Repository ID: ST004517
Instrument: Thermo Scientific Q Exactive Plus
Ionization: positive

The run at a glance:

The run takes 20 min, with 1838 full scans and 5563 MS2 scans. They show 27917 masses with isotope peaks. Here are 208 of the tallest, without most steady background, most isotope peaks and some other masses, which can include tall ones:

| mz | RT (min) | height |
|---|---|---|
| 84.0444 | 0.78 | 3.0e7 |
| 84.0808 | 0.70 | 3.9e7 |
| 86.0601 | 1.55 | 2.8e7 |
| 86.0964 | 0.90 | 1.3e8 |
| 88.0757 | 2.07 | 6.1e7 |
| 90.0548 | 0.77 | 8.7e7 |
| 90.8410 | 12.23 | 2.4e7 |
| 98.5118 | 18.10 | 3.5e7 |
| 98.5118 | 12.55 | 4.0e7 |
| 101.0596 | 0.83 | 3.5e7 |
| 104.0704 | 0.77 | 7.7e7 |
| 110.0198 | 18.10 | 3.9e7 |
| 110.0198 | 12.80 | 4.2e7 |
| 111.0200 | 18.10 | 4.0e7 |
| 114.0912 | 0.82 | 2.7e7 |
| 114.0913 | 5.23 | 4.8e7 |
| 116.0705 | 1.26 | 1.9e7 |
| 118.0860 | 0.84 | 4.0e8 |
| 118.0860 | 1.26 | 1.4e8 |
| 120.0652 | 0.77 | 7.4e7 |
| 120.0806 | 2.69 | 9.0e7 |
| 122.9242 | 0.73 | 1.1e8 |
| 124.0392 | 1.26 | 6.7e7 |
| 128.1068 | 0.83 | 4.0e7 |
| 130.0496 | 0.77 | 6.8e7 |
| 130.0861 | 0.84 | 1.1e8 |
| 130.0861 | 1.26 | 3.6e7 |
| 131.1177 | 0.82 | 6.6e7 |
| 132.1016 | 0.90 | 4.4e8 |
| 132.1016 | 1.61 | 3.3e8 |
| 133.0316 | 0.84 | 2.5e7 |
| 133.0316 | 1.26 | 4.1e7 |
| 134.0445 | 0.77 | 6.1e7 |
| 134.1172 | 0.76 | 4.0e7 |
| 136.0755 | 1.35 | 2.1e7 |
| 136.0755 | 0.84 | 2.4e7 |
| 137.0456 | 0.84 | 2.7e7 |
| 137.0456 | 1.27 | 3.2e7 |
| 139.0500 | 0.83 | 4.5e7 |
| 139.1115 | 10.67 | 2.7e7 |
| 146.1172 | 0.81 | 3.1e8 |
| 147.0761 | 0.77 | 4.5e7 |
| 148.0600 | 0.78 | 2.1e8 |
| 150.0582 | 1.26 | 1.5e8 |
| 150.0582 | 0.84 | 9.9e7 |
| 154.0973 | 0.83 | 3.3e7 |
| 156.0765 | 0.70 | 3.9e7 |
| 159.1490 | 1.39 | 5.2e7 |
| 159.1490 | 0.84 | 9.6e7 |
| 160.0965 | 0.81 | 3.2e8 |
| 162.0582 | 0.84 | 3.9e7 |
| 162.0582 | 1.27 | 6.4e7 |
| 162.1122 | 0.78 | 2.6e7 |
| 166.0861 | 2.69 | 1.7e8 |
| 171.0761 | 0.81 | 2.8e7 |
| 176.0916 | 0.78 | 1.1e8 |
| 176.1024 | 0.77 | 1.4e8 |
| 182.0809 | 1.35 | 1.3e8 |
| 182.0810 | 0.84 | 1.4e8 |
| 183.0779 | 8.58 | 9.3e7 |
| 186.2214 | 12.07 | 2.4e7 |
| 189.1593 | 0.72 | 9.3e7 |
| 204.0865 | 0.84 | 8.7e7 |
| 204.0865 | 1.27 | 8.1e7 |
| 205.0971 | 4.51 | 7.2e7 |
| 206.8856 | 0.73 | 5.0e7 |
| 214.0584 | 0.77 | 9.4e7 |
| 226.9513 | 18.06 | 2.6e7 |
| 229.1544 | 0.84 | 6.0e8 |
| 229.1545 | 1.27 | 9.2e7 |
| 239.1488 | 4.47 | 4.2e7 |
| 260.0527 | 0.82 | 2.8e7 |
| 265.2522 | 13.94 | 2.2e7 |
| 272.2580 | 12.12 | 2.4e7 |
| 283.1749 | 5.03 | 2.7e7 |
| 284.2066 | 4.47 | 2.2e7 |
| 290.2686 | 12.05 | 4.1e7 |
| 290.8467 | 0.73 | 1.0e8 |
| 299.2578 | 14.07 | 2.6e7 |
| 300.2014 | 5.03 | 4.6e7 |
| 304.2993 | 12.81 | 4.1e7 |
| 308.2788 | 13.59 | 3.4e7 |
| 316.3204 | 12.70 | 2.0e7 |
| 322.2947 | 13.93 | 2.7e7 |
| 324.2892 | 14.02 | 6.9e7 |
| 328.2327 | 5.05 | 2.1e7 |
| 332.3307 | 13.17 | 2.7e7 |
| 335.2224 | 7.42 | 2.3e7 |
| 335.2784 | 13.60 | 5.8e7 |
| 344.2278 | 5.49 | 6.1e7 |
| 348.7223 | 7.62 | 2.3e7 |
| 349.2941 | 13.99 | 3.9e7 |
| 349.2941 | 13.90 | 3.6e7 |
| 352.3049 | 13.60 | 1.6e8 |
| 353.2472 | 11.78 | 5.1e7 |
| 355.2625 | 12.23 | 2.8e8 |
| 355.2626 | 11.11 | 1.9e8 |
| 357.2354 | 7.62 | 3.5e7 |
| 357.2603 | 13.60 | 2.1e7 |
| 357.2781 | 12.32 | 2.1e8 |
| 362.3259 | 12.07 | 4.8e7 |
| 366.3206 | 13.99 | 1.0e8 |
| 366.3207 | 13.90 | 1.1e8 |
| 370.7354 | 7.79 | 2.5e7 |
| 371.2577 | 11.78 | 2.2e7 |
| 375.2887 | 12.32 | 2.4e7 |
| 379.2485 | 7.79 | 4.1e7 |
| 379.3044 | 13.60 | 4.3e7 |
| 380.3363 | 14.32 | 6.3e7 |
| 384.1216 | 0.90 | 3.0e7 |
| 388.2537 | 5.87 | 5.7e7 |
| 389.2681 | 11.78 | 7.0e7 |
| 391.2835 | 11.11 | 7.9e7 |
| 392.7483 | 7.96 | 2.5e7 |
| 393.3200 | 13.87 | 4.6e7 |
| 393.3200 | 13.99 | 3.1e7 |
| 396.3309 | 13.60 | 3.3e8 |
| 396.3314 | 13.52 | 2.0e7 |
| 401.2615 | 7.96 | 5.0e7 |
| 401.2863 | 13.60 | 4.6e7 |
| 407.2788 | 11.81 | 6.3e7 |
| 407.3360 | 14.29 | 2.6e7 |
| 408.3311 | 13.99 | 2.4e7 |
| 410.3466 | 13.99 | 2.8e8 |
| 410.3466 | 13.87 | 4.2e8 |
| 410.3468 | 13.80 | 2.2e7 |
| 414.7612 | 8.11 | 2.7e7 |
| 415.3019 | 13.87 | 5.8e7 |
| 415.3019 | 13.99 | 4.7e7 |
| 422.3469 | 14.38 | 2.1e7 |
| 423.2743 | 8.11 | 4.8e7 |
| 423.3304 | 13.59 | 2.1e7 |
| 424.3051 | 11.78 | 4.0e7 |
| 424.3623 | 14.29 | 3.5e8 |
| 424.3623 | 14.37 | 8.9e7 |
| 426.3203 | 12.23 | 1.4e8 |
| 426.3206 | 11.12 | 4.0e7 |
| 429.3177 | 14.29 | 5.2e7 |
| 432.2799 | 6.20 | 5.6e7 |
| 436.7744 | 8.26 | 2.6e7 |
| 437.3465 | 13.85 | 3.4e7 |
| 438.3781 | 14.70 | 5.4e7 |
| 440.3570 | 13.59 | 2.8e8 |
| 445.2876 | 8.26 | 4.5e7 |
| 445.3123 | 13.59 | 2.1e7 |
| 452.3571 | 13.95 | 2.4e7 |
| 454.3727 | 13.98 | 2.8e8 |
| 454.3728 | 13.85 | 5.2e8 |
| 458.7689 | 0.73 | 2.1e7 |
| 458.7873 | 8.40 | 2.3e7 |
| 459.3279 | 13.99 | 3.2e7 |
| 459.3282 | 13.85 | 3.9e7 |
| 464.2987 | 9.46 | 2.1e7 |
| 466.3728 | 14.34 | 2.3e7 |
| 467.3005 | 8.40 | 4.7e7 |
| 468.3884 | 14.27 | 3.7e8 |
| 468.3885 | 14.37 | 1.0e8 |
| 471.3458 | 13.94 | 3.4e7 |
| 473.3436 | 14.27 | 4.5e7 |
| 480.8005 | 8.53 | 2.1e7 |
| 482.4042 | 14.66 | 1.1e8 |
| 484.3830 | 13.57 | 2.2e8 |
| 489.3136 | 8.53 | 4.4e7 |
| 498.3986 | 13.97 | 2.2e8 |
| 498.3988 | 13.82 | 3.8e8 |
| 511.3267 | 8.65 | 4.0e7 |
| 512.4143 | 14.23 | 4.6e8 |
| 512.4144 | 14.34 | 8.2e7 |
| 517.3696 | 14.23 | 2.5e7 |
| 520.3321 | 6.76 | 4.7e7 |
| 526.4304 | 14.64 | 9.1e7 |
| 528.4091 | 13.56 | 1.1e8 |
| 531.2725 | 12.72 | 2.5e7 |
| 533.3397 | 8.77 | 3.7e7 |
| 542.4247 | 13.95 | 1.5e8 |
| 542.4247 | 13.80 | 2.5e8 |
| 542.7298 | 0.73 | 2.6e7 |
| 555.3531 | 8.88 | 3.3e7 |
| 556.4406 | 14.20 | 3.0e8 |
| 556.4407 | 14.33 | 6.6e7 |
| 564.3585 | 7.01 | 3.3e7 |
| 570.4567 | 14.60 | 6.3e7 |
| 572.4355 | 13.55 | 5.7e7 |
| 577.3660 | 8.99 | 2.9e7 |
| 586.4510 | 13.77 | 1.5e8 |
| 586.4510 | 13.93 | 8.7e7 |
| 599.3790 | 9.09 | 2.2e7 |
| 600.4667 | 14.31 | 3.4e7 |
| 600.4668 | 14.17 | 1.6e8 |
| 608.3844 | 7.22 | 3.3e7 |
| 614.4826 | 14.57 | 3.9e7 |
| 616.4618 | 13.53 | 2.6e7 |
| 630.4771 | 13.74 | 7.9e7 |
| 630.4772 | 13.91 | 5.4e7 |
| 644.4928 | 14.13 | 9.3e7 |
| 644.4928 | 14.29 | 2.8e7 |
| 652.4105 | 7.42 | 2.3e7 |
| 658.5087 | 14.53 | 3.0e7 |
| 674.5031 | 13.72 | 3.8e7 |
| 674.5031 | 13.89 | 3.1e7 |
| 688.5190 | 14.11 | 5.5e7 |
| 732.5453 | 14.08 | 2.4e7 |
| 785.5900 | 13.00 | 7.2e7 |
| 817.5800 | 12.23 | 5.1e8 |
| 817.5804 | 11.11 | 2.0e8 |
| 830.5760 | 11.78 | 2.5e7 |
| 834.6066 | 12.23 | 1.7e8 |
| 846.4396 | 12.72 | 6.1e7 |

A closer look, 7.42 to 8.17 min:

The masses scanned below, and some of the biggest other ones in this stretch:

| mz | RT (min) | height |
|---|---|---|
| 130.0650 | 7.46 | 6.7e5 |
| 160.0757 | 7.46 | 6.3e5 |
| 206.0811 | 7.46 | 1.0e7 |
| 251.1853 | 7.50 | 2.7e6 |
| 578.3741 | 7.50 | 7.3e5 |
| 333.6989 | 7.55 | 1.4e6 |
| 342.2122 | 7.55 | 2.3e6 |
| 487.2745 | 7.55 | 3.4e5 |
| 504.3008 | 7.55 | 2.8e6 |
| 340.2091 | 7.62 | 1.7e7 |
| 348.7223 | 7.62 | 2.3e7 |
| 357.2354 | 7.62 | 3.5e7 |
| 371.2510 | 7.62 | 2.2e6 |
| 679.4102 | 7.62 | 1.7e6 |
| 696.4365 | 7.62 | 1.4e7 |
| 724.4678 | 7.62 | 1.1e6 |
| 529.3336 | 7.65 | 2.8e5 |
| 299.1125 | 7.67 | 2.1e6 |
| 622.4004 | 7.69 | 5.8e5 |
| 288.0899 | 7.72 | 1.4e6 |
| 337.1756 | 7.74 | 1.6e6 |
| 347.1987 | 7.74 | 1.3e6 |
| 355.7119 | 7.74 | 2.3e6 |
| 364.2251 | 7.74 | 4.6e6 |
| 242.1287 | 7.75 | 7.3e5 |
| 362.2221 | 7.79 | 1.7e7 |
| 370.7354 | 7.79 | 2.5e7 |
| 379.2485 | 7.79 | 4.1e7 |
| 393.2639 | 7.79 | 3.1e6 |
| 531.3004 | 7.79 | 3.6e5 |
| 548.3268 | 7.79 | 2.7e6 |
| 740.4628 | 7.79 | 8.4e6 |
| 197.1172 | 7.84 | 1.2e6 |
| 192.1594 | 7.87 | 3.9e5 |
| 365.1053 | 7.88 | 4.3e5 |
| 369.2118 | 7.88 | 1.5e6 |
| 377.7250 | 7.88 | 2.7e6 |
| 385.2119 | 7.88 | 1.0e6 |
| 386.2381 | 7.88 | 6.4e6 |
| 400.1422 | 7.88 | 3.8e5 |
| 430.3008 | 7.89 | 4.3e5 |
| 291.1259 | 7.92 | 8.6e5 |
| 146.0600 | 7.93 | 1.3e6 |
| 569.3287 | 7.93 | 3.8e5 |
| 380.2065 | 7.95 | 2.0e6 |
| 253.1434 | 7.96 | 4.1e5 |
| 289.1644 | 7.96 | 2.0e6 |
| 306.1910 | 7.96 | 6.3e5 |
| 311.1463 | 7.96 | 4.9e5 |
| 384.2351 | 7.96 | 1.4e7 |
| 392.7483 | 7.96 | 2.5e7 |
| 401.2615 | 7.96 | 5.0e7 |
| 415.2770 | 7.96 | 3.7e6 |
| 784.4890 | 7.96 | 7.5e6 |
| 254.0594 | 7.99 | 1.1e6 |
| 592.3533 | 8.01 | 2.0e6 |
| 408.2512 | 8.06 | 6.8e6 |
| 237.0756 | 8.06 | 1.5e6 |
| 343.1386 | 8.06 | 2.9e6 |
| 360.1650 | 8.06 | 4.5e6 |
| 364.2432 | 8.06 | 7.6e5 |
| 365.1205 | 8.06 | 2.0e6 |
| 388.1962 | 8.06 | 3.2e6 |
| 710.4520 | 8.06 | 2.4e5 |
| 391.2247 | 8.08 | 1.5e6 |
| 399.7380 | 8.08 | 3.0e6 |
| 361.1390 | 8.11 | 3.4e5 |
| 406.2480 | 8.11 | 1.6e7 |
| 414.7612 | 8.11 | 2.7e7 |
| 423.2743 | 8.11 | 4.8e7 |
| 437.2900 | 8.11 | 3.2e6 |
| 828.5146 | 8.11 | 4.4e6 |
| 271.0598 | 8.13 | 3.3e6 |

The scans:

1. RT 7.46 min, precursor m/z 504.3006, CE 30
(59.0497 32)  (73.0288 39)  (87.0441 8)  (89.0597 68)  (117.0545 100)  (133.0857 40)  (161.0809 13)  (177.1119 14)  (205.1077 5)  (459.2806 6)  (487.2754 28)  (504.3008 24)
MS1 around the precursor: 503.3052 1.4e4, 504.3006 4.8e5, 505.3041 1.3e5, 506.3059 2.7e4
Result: Likely COC(=O)COCCOCCOCCOCCOCCOCCOCCOCCOCCO (C21H42O12, [M+NH4]+). Class: Carboxylic acids and derivatives.
Peaks:
  59.0497 C3H7O+
  73.0288 C3H5O2+
  87.0441 C4H7O2+
  89.0597 C4H9O2+ from *CCOCCO
  117.0545 C5H9O3+
  133.0857 C6H13O3+ from *CCOCCOCCO
  161.0809 C7H13O4+
  177.1119 C8H17O4+ from *CCOCCOCCOCCO
  205.1077 C9H17O5+
  459.2806 C20H43O11+ loss of CH3NO
  487.2754 C21H43O12+ loss of NH3
  504.3008 precursor
Possible structures for C21H42O12 [M+NH4]+ (probability):
  COC(=O)COCCOCCOCCOCCOCCOCCOCCOCCOCCO, p=0.76
  other, p=0.24

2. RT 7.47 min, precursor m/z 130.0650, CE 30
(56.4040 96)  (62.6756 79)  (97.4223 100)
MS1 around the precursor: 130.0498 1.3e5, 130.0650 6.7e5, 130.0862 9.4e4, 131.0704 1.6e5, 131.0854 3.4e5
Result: The ion is C9H8N+. May be an in-source fragment. Much of the strong signal is not assigned to this ion.

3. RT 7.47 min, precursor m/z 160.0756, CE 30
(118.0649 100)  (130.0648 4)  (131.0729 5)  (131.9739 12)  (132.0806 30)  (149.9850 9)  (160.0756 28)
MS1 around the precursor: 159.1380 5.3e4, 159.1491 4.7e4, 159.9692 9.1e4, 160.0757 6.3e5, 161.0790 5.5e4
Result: The ion is C10H10NO+. Class: Indoles and derivatives. May be an in-source fragment.
Peaks:
  118.0649 C8H8N+ loss of C2H2O
  130.0648 C9H8N+ loss of CH2O
  132.0806 C9H10N+ loss of CO
  160.0756 precursor

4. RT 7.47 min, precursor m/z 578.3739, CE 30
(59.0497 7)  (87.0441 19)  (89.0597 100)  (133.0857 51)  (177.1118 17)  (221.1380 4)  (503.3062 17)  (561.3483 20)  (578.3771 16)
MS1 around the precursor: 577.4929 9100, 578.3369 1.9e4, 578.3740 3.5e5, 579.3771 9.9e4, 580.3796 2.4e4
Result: C25H56NO13+; most likely C25H52O13 as [M+NH4]+. No structure assigned. Class: Organooxygen compounds.
Peaks:
  59.0497 C3H7O+
  87.0441 C4H7O2+
  89.0597 C4H9O2+
  133.0857 C6H13O3+
  177.1118 C8H17O4+
  221.1380 C10H21O5+
  503.3062 C22H47O12+ loss of C3H9NO
  561.3483 C25H53O13+ loss of NH3
  578.3771 precursor

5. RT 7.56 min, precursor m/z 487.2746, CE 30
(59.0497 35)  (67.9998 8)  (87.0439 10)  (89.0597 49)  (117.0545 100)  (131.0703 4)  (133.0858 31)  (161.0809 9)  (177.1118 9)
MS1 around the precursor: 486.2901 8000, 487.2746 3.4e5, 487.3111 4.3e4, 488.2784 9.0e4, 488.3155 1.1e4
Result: Elutes with scan 1, and together they fit one molecule, C21H42O12, as [M+NH4]+ there and [M+H]+ here. Tentatively COC(=O)COCCOCCOCCOCCOCCOCCOCCOCCOCCO (C21H42O12, [M+H]+). Class: Carboxylic acids and derivatives.
Peaks:
  59.0497 C3H7O+
  87.0439 C4H7O2+
  89.0597 C4H9O2+
  117.0545 C5H9O3+
  131.0703 C6H11O3+
  133.0858 C6H13O3+
  161.0809 C7H13O4+
  177.1118 C8H17O4+
Possible structures for C21H42O12 [M+H]+ (probability):
  COC(=O)COCCOCCOCCOCCOCCOCCOCCOCCOCCO, p=0.62
  O=C(O)CCOCCOCCOCCOCCOCCOCCOCCOCCOCCO, p=0.07
  other, p=0.31

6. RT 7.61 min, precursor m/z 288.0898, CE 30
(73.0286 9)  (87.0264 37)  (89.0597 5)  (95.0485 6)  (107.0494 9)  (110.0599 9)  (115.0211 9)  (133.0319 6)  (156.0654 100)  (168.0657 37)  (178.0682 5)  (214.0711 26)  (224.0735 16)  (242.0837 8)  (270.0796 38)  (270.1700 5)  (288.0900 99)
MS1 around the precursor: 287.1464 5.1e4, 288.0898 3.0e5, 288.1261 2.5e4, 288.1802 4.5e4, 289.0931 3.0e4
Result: C12H18NO5S+; most likely C12H17NO5S as [M+H]+. No structure assigned. Class: Carboxylic acids and derivatives.
Peaks:
  73.0286 C3H5O2+
  87.0264 C4H7S+
  89.0597 C4H9O2+
  95.0485 C6H7O+
  107.0494 C7H7O+
  110.0599 C6H8NO+
  115.0211 C5H7OS+
  133.0319 C5H9O2S+
  156.0654 C7H10NO3+
  168.0657 C8H10NO3+
  178.0682 C10H12NS+
  214.0711 C9H12NO5+ loss of C3H6S
  224.0735 C11H14NO2S+ loss of CH2O2 + H2O
  242.0837 C11H16NO3S+ loss of CH2O2
  270.0796 C12H16NO4S+ loss of H2O
  288.0900 precursor

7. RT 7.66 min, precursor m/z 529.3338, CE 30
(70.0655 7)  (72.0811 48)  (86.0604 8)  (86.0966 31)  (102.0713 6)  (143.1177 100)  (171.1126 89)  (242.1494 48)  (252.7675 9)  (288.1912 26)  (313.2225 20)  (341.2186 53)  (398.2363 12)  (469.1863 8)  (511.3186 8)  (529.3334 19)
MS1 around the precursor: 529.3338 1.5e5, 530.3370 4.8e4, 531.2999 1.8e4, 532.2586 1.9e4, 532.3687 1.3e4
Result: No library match. Tentative formulas, best first: C24H45N6O7+ 0.12. Small ions: 171.1126 C8H15N2O2+, 143.1177 C7H15N2O+, 86.0966 C5H12N+, 86.0604 C4H8NO+, 72.0811 C4H10N+, 70.0655 C4H8N+. Often a marker: 86.0966 (leucine or isoleucine immonium); isomers are possible.

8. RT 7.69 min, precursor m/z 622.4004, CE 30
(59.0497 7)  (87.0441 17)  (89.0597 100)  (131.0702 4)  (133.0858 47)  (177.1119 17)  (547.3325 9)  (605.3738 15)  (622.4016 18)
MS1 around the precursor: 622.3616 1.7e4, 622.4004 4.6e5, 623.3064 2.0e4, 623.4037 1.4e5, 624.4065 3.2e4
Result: C27H60NO14+; most likely C27H56O14 as [M+NH4]+. No structure assigned. Class: Organooxygen compounds.
Peaks:
  59.0497 C3H7O+
  87.0441 C4H7O2+
  89.0597 C4H9O2+
  131.0702 C6H11O3+
  133.0858 C6H13O3+
  177.1119 C8H17O4+
  547.3325 C24H51O13+ loss of C3H9NO
  605.3738 C27H57O14+ loss of NH3
  622.4016 precursor

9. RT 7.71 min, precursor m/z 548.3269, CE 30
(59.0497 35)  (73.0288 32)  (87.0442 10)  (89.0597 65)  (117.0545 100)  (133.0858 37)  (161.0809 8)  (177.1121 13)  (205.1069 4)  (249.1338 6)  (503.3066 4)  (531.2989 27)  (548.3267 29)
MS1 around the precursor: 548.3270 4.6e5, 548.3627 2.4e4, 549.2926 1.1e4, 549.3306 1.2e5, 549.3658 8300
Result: Likely COC(=O)COCCOCCOCCOCCOCCOCCOCCOCCOCCOCCO (C23H46O13, [M+NH4]+). Class: Carboxylic acids and derivatives.
Peaks:
  59.0497 C3H7O+
  73.0288 C3H5O2+
  87.0442 C4H7O2+
  89.0597 C4H9O2+ from *CCOCCO
  117.0545 C5H9O3+
  133.0858 C6H13O3+ from *CCOCCOCCO
  161.0809 C7H13O4+
  177.1121 C8H17O4+ from *CCOCCOCCOCCO
  205.1069 C9H17O5+
  249.1338 C11H21O6+
  503.3066 C22H47O12+ loss of CH3NO
  531.2989 C23H47O13+ loss of NH3
  548.3267 precursor
Possible structures for C23H46O13 [M+NH4]+ (probability):
  COC(=O)COCCOCCOCCOCCOCCOCCOCCOCCOCCOCCO, p=0.71
  O=C(O)CCOCCOCCOCCOCCOCCOCCOCCOCCOCCOCCO, p=0.04
  other, p=0.25

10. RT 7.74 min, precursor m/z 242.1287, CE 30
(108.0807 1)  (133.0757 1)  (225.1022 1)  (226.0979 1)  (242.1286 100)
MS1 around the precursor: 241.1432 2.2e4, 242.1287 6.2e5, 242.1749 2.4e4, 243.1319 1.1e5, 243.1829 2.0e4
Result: [M+H]+ of C14H15N3O; a weak lead is 4-[(4-cyclopropyl-6-methylpyrimidin-2-yl)amino]phenol, Cc1cc(C2CC2)nc(Nc2ccc(O)cc2)n1 or something close to it. Class: Benzene and substituted derivatives.
Peaks:
  108.0807 C7H10N+
  133.0757 C8H9N2+
  225.1022 C14H13N2O+ loss of NH3
  226.0979 C13H12N3O+ loss of CH4
  242.1286 precursor
Possible structures for C14H15N3O [M+H]+ (probability):
  4-[(4-cyclopropyl-6-methylpyrimidin-2-yl)amino]phenol, Cc1cc(C2CC2)nc(Nc2ccc(O)cc2)n1, p=0.36
  Cyprodinil-TP-CGA-275535, Cc1cc(C2CC2)nc(Nc2cccc(O)c2)n1, p=0.34
  other, p=0.30

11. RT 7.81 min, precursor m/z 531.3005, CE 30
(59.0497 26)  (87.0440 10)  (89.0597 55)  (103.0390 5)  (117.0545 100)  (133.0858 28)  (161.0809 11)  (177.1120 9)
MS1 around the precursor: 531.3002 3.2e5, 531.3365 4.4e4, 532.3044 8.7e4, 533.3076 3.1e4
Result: Appears at about the same time as scan 9, and together they fit one molecule, C23H46O13, as [M+NH4]+ there and [M+H]+ here. That would make the ion C23H47O13+.
Peaks:
  59.0497 C3H7O+
  87.0440 C4H7O2+
  89.0597 C4H9O2+
  103.0390 C4H7O3+
  117.0545 C5H9O3+
  133.0858 C6H13O3+
  161.0809 C7H13O4+
  177.1120 C8H17O4+
Possible structures for C23H46O13 [M+H]+ (probability):
  COC(=O)COCCOCCOCCOCCOCCOCCOCCOCCOCCOCCO, p=0.30
  O=C(O)CCOCCOCCOCCOCCOCCOCCOCCOCCOCCOCCO, p=0.27
  other, p=0.43

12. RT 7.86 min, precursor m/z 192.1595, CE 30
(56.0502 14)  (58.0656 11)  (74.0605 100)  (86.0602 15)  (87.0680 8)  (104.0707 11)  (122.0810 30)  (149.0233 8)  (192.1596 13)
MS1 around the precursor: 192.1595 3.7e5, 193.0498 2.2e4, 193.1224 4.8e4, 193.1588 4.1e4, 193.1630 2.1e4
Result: Best ion formula, uncertain: C9H22NO3+.
Peaks:
  56.0502 C3H6N+
  58.0656 C3H8N+
  74.0605 C3H8NO+
  86.0602 C4H8NO+
  104.0707 C4H10NO2+ loss of C5H12O
  122.0810 C4H12NO3+ loss of C5H10
  192.1596 precursor

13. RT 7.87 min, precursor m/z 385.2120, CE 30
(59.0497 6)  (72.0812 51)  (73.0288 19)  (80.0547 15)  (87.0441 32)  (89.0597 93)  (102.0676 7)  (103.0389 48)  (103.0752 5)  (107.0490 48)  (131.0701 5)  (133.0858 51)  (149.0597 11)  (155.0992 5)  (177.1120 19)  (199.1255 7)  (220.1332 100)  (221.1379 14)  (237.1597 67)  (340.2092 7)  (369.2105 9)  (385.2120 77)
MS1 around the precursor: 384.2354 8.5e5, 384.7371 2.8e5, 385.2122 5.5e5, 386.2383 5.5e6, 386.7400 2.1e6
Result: The ion is C22H29N2O4+.
Peaks:
  59.0497 C3H7O+
  72.0812 C4H10N+
  73.0288 C3H5O2+
  87.0441 C4H7O2+
  103.0389 C4H7O3+
  103.0752 C5H11O2+
  107.0490 C7H7O+
  131.0701 C6H11O3+
  149.0597 C9H9O2+
  220.1332 C13H18NO2+
  237.1597 C13H21N2O2+
  385.2120 precursor

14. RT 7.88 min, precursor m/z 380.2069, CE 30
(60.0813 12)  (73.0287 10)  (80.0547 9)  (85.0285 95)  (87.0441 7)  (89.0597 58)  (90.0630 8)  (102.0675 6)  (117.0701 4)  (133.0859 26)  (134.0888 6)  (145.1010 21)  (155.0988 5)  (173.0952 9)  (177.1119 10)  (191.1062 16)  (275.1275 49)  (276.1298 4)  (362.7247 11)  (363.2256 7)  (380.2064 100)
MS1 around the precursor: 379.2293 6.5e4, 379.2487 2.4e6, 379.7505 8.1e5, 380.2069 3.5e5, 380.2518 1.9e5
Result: C20H30NO6+; most likely C20H29NO6 as [M+H]+. No structure assigned. Class: Fatty Acyls. The spectrum may be mixed.
Peaks:
  60.0813 C3H10N+
  73.0287 C3H5O2+
  85.0285 C4H5O2+
  87.0441 C4H7O2+
  89.0597 C4H9O2+
  117.0701 C9H9+
  133.0859 C6H13O3+
  145.1010 C11H13+
  173.0952 C12H13O+
  177.1119 C8H17O4+
  191.1062 C12H15O2+
  275.1275 C16H19O4+
  380.2064 precursor
Possible structures for C20H29NO6 [M+H]+ (probability):
  CC(Cc1ccc(C(C)C(=O)O)cc1)C(=O)OC(CC(=O)[O-])C[N+](C)(C)C (in silico), p=0.12
  CC(Cc1ccc(C(C)C(=O)OC(CC(=O)[O-])C[N+](C)(C)C)cc1)C(=O)O (in silico), p=0.06
  other, p=0.82

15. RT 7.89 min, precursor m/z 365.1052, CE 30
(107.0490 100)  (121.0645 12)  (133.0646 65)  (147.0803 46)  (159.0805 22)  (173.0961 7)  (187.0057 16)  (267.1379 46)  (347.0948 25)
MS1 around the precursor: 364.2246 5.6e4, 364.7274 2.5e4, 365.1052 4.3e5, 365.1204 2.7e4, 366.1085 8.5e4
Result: The ion is C18H21O6S+.
Peaks:
  107.0490 C7H7O+
  121.0645 C8H9O+
  133.0646 C9H9O+
  147.0803 C10H11O+
  159.0805 C11H11O+
  173.0961 C12H13O+
  187.0057 C7H7O4S+
  267.1379 C18H19O2+ loss of H2O4S
  347.0948 C18H19O5S+ loss of H2O

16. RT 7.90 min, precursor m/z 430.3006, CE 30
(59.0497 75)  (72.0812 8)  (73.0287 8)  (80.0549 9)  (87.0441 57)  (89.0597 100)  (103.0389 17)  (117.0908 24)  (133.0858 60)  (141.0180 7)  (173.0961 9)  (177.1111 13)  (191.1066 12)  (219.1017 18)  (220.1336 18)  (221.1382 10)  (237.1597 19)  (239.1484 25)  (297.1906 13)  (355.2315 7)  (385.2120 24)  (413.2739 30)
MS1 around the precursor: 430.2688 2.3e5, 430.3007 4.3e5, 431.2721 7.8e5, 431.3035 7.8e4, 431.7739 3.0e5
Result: C19H44NO9+; most likely C19H40O9 as [M+NH4]+. No structure assigned. Class: Organooxygen compounds.
Peaks:
  59.0497 C3H7O+
  73.0287 C3H5O2+
  87.0441 C4H7O2+
  89.0597 C4H9O2+
  103.0389 C4H7O3+
  117.0908 C6H13O2+
  133.0858 C6H13O3+
  141.0180 C6H5O4+
  173.0961 C12H13O+
  177.1111 C8H17O4+
  191.1066 C12H15O2+
  219.1017 C13H15O3+
  220.1336 C13H18NO2+
  221.1382 C10H21O5+
  239.1484 C10H23O6+
  297.1906 C13H29O7+
  355.2315 C16H35O8+ loss of C3H9NO
  413.2739 C19H41O9+ loss of NH3
Possible structures for C19H40O9 [M+NH4]+ (probability):
  CC(CO)OCC(C)OCC(C)OCCOCCOCCOCCOCCO (in silico), p=0.15
  other, p=0.85

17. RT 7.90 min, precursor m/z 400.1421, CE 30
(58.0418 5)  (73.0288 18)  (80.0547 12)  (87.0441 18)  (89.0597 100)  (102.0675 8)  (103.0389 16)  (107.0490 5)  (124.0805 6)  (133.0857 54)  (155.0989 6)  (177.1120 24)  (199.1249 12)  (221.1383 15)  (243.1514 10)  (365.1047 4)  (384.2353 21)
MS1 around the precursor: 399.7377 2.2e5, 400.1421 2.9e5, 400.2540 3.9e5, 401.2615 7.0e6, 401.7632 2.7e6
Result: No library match. No confident formula. Small ions: 133.0857 C6H13O3+, 107.0490 C7H7O+, 103.0389 C4H7O3+, 89.0597 C4H9O2+, 87.0441 C4H7O2+, 73.0288 C3H5O2+. Often a marker: 133.0857 (polyethylene glycol unit), 89.0597 (polyethylene glycol unit); isomers are possible. The spectrum may be mixed.

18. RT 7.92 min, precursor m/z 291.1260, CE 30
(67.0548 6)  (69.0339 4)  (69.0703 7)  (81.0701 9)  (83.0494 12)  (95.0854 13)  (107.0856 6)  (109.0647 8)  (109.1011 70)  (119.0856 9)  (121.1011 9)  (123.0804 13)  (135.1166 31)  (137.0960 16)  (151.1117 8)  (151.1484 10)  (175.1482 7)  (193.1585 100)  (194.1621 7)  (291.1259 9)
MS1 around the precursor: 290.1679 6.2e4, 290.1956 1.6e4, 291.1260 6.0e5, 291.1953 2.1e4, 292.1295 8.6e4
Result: C13H23O5S+; most likely C13H22O5S as [M+H]+. No structure assigned.
Peaks:
  67.0548 C5H7+
  69.0339 C4H5O+
  69.0703 C5H9+
  81.0701 C6H9+
  83.0494 C5H7O+
  95.0854 C7H11+
  107.0856 C8H11+
  109.0647 C7H9O+
  109.1011 C8H13+
  119.0856 C9H11+
  121.1011 C9H13+
  123.0804 C8H11O+
  135.1166 C10H15+
  137.0960 C9H13O+
  151.1117 C10H15O+
  151.1484 C11H19+
  193.1585 C13H21O+ loss of H2O4S
  291.1259 precursor
Possible structures for C13H22O5S [M+H]+ (probability):
  CC1=CC(=O)CC(C)(C)C1CCC(C)OS(=O)(=O)O (in silico), p=0.15
  other, p=0.85

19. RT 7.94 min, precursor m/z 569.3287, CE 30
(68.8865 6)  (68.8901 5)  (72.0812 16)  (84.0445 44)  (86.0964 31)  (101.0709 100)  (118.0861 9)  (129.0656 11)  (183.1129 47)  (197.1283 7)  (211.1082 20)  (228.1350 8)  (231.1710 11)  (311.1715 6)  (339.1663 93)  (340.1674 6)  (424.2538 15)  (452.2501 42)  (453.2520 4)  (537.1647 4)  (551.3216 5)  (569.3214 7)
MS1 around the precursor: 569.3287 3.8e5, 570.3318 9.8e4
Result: C26H45N6O8+; most likely C26H44N6O8 as [M+H]+. No structure assigned. Class: Polypeptides.
Peaks:
  72.0812 C4H10N+
  84.0445 C4H6NO+
  86.0964 C5H12N+
  101.0709 C4H9N2O+
  118.0861 C5H12NO2+
  129.0656 C5H9N2O2+
  183.1129 C9H15N2O2+
  197.1283 C10H17N2O2+
  211.1082 C10H15N2O3+
  228.1350 C10H18N3O3+
  231.1710 C11H23N2O3+
  311.1715 C14H23N4O4+
  339.1663 C15H23N4O5+
  424.2538 C20H34N5O5+
  452.2501 C21H34N5O6+
Possible structures for C26H44N6O8 [M+H]+ (probability):
  CCC(C)C(NC(=O)C(CCC(N)=O)NC(=O)C(NC(=O)C1CCC(=O)N1)C(C)C)C(=O)NC(C(=O)O)C(C)C (in silico), p=0.06
  CC(C)CC(NC(=O)C(CCC(N)=O)NC(=O)C(NC(=O)C1CCC(=O)N1)C(C)C)C(=O)NC(C(=O)O)C(C)C (in silico), p=0.05
  other, p=0.89

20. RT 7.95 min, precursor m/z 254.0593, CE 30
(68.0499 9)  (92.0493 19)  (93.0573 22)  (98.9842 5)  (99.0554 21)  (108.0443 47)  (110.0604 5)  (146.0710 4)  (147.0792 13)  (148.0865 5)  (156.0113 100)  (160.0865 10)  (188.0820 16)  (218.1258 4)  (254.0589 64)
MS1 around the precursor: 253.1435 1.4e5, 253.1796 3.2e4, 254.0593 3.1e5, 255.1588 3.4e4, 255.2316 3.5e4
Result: C10H12N3O3S+; most likely C10H11N3O3S as [M+H]+. No structure assigned. Class: Benzene and substituted derivatives.
Peaks:
  68.0499 C4H6N+
  92.0493 C6H6N+
  93.0573 C6H7N+•
  99.0554 C4H7N2O+
  108.0443 C6H6NO+
  110.0604 C6H8NO+
  146.0710 C8H8N3+
  147.0792 C8H9N3+•
  148.0865 C8H10N3+
  156.0113 C6H6NO2S+ loss of C4H6N2O
  160.0865 C9H10N3+ loss of CH2O3S
  188.0820 C10H10N3O+ loss of H2O2S
  254.0589 precursor

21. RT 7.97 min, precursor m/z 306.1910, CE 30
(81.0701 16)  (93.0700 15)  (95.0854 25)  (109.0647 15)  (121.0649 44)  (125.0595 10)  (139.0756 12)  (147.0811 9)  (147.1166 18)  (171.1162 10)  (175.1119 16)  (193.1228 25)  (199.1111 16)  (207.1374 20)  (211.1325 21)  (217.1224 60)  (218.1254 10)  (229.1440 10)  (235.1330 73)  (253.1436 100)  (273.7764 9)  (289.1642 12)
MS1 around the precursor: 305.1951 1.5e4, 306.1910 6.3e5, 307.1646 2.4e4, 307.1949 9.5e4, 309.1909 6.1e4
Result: C14H28NO6+; most likely C14H24O6 as [M+NH4]+. No structure assigned.
Peaks:
  81.0701 C6H9+
  93.0700 C7H9+
  95.0854 C7H11+
  109.0647 C7H9O+
  121.0649 C8H9O+
  125.0595 C7H9O2+
  139.0756 C8H11O2+
  147.0811 C10H11O+
  147.1166 C11H15+
  171.1162 C13H15+
  175.1119 C12H15O+
  193.1228 C12H17O2+
  207.1374 C13H19O2+
  211.1325 C12H19O3+
  217.1224 C14H17O2+
  229.1440 C12H21O4+ loss of C2H7NO2
  235.1330 C14H19O3+
  253.1436 C14H21O4+ loss of 2 H2O + NH3
  289.1642 C14H25O6+ loss of NH3
Possible structures for C14H24O6 [M+NH4]+ (probability):
  3,10-dihydroxy-4,9-dimethyldodec-6-enedioic acid, CC(CC=CCC(C)C(O)CC(=O)O)C(O)CC(=O)O, p=0.35
  other, p=0.65

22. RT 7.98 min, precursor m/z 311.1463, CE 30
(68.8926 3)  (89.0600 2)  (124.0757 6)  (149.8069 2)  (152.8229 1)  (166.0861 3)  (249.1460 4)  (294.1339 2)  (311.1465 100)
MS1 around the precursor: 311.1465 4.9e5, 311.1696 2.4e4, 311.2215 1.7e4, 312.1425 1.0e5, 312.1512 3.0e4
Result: Appears at about the same time as scan 21, and together they fit one molecule, C14H24O6, as [M+NH4]+ there and [M+Na]+ here. So this ion is probably C14H24NaO6+.

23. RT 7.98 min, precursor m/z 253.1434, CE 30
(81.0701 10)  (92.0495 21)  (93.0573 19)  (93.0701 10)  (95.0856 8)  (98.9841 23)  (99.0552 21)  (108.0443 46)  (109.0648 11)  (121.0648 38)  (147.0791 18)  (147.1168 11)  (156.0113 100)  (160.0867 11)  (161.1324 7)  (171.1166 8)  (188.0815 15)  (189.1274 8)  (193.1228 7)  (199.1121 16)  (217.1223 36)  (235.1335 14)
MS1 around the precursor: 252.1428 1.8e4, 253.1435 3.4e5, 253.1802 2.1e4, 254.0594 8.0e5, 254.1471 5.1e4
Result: Elutes with scan 21, which has this ion among its fragments, so it may be a piece formed before the scan. Going by this scan only: Best ion formula, uncertain: C14H21O4+. Much of the strong signal is not assigned to this ion.

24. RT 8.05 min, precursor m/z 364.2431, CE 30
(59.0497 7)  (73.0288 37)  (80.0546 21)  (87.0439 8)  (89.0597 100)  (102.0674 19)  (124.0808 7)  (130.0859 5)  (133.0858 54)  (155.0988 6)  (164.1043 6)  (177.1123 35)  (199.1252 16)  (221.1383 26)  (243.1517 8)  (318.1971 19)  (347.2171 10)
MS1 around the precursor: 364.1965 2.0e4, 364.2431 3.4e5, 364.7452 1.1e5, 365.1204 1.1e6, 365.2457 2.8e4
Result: Precursor ion composition C16H34N3O6+; no structure assigned.
Peaks:
  59.0497 C3H7O+
  73.0288 C3H5O2+
  87.0439 C4H7O2+
  89.0597 C4H9O2+
  130.0859 C6H12NO2+
  133.0858 C6H13O3+
  177.1123 C8H17O4+
  221.1383 C10H21O5+
  347.2171 C16H31N2O6+ loss of NH3

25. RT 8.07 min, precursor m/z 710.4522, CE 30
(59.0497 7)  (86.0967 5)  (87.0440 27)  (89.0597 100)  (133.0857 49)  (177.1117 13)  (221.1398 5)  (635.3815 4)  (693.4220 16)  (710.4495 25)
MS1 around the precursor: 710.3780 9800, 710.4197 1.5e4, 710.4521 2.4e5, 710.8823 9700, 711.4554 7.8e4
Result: C31H68NO16+; most likely C31H64O16 as [M+NH4]+. No structure assigned. Class: Organooxygen compounds.
Peaks:
  59.0497 C3H7O+
  87.0440 C4H7O2+
  89.0597 C4H9O2+
  133.0857 C6H13O3+
  177.1117 C8H17O4+
  635.3815 C28H59O15+ loss of C3H9NO
  710.4495 precursor
Possible structures for C31H64O16 [M+NH4]+ (probability):
  COCCOCCOCCOCCOCCOCCOCCOCCOCCOCCOCCOCCOCCOCCOCCO, p=0.15
  OCCOCCOCCOCCOCCOCCOCCCOCCOCCOCCOCCOCCOCCOCCOCCO (in silico), p=0.03
  CC(COCCOCCOCCOCCOCCOCCOCCO)OCCOCCOCCOCCOCCOCCOCCO (in silico), p=0.03
  OCCOCCOCCOCCOCCOCCOCCOCCCOCCOCCOCCOCCOCCOCCOCCO (in silico), p=0.03
  other, p=0.76

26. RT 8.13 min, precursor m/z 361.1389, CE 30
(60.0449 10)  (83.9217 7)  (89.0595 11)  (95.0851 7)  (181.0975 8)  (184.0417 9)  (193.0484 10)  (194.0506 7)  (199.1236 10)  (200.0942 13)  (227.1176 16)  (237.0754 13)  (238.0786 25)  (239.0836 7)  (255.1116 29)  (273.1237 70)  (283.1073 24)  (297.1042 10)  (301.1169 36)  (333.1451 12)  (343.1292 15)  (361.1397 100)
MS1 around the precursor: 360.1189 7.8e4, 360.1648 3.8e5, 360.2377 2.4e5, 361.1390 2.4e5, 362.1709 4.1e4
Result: Best ion formula, uncertain: C18H21N2O6+.
Peaks:
  60.0449 C2H6NO+
  89.0595 C4H9O2+
  95.0851 C7H11+
  181.0975 C9H13N2O2+
  193.0484 C10H9O4+
  199.1236 C13H15N2+
  200.0942 C12H12N2O+•
  227.1176 C14H15N2O+
  237.0754 C12H13O5+
  255.1116 C15H15N2O2+
  273.1237 C15H17N2O3+ loss of C3H4O3
  283.1073 C16H15N2O3+ loss of C2H6O3
  301.1169 C16H17N2O4+ loss of C2H4O2
  333.1451 C17H21N2O5+ loss of CO
  343.1292 C18H19N2O5+ loss of H2O
  361.1397 precursor

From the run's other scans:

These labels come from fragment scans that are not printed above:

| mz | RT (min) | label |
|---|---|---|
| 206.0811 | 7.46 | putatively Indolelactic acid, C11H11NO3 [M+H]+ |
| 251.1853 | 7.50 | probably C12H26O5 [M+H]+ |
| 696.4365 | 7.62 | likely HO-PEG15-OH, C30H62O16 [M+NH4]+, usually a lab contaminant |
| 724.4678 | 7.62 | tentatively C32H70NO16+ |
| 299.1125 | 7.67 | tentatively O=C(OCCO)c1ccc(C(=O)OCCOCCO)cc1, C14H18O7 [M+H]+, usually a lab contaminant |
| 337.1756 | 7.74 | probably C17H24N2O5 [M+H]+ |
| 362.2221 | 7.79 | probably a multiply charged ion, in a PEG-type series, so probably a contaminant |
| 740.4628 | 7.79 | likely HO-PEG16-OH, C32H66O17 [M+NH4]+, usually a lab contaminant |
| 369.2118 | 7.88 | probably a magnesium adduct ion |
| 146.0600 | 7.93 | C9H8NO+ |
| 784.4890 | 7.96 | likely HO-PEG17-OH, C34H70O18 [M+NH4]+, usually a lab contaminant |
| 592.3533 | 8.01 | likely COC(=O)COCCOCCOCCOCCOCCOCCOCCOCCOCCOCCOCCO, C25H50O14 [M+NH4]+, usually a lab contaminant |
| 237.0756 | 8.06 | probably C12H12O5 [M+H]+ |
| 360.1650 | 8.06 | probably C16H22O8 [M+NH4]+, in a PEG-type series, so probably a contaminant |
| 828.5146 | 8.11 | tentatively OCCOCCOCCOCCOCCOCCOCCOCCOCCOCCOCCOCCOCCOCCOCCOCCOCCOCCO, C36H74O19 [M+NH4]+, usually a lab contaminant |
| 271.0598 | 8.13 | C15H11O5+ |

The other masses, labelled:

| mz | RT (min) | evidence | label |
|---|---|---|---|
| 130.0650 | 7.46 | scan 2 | probably C9H8N+ (the spectrum may be mixed) |
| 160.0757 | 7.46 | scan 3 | C10H10NO+ |
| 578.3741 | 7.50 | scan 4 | probably C25H52O13 [M+NH4]+ |
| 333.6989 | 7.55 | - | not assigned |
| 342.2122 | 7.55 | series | probably an ethoxylated polymer, one of a series 44.026 Da apart in neutral mass |
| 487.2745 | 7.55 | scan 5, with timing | probably [M+H]+ of the molecule that gives 504.3008 (likely COC(=O)COCCOCCOCCOCCOCCOCCOCCOCCOCCO), usually a lab contaminant |
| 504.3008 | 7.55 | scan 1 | likely COC(=O)COCCOCCOCCOCCOCCOCCOCCOCCOCCO, C21H42O12 [M+NH4]+, usually a lab contaminant |
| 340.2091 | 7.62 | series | probably an ethoxylated polymer, one of a series 44.026 Da apart in neutral mass |
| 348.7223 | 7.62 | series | probably an ethoxylated polymer, one of a series 44.026 Da apart in neutral mass |
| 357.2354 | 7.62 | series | probably an ethoxylated polymer, one of a series 44.026 Da apart in neutral mass |
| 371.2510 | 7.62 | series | probably an ethoxylated polymer, one of a series 44.026 Da apart in neutral mass |
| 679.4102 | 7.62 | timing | probably [M+H]+ of the molecule that gives 696.4365 (likely HO-PEG15-OH), usually a lab contaminant |
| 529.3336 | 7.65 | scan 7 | not assigned |
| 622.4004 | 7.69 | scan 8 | probably C27H56O14 [M+NH4]+ |
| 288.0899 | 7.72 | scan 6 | probably C12H17NO5S [M+H]+ |
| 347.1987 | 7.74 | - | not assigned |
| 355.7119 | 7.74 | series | probably an ethoxylated polymer, one of a series 44.026 Da apart in neutral mass |
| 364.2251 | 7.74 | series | probably an ethoxylated polymer, one of a series 44.026 Da apart in neutral mass |
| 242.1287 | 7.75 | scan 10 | tentatively 4-[(4-cyclopropyl-6-methylpyrimidin-2-yl)amino]phenol or an isomer, C14H15N3O [M+H]+ |
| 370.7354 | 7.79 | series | probably an ethoxylated polymer, one of a series 44.026 Da apart in neutral mass |
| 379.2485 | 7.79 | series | probably an ethoxylated polymer, one of a series 44.026 Da apart in neutral mass |
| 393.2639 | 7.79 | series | probably an ethoxylated polymer, one of a series 44.026 Da apart in neutral mass |
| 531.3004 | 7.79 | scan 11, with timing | probably [M+H]+ of the molecule that gives 548.3268 (likely COC(=O)COCCOCCOCCOCCOCCOCCOCCOCCOCCOCCO), usually a lab contaminant |
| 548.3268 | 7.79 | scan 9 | likely COC(=O)COCCOCCOCCOCCOCCOCCOCCOCCOCCOCCO, C23H46O13 [M+NH4]+, usually a lab contaminant |
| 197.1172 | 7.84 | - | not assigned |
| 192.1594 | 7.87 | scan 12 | tentatively C9H22NO3+ |
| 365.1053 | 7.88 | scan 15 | C18H21O6S+ |
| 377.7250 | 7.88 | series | probably an ethoxylated polymer, one of a series 44.026 Da apart in neutral mass |
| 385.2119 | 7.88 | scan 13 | C22H29N2O4+ |
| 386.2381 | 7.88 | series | probably an ethoxylated polymer, one of a series 44.026 Da apart in neutral mass |
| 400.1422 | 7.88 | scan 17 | not assigned |
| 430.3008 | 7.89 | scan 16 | probably C19H40O9 [M+NH4]+ |
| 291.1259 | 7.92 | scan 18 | probably C13H22O5S [M+H]+ |
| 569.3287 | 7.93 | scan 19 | probably C26H44N6O8 [M+H]+ |
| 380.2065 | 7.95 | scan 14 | probably C20H29NO6 [M+H]+ (the spectrum may be mixed) |
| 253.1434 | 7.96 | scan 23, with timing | C14H21O4+, probably an in-source fragment of the molecule that gives 306.1910 (C14H24O6) |
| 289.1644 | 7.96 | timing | probably [M+H]+ of the molecule that gives 306.1910 (C14H24O6) |
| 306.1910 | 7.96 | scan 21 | probably C14H24O6 [M+NH4]+ |
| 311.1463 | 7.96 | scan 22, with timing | probably [M+Na]+ of the molecule that gives 306.1910 (C14H24O6) |
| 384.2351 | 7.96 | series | probably an ethoxylated polymer, one of a series 44.026 Da apart in neutral mass |
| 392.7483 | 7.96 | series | probably an ethoxylated polymer, one of a series 44.026 Da apart in neutral mass |
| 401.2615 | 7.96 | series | probably an ethoxylated polymer, one of a series 44.026 Da apart in neutral mass |
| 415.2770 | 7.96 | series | probably an ethoxylated polymer, one of a series 44.026 Da apart in neutral mass |
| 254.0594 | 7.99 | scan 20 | probably C10H11N3O3S [M+H]+ |
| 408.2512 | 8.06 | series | probably an ethoxylated polymer, one of a series 44.026 Da apart in neutral mass |
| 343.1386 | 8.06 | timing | probably [M+H]+ of the molecule that gives 360.1650 (C16H22O8), in a PEG-type series, so probably a contaminant |
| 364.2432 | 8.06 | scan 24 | C16H34N3O6+ |
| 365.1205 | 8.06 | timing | probably [M+Na]+ of the molecule that gives 360.1650 (C16H22O8), in a PEG-type series, so probably a contaminant |
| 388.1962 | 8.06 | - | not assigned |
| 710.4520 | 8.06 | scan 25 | probably C31H64O16 [M+NH4]+ |
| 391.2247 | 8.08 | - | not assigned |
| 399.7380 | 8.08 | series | probably an ethoxylated polymer, one of a series 44.026 Da apart in neutral mass |
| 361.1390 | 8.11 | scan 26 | tentatively C18H21N2O6+ |
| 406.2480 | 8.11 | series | probably an ethoxylated polymer, one of a series 44.026 Da apart in neutral mass |
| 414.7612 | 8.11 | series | probably an ethoxylated polymer, one of a series 44.026 Da apart in neutral mass |
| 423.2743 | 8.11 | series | probably an ethoxylated polymer, one of a series 44.026 Da apart in neutral mass |
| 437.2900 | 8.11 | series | probably an ethoxylated polymer, one of a series 44.026 Da apart in neutral mass |

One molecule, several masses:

- At 7.55 min, 2 masses probably come from one molecule, likely COC(=O)COCCOCCOCCOCCOCCOCCOCCOCCOCCO (C21H42O12), usually a lab contaminant: 504.3008 [M+NH4]+ and 487.2745 [M+H]+.
- At 7.62 min, 2 masses probably come from one molecule, likely HO-PEG15-OH (C30H62O16), usually a lab contaminant: 696.4365 [M+NH4]+ and 679.4102 [M+H]+.
- At 7.79 min, 2 masses probably come from one molecule, likely COC(=O)COCCOCCOCCOCCOCCOCCOCCOCCOCCOCCO (C23H46O13), usually a lab contaminant: 548.3268 [M+NH4]+ and 531.3004 [M+H]+.
- At 7.96 min, 4 masses probably come from one molecule, C14H24O6: 306.1910 [M+NH4]+, 289.1644 [M+H]+, 311.1463 [M+Na]+ and 253.1434 fragment.
- At 8.06 min, 3 masses probably come from one molecule, C16H22O8, in a PEG-type series, so probably a contaminant: 360.1650 [M+NH4]+, 343.1386 [M+H]+ and 365.1205 [M+Na]+.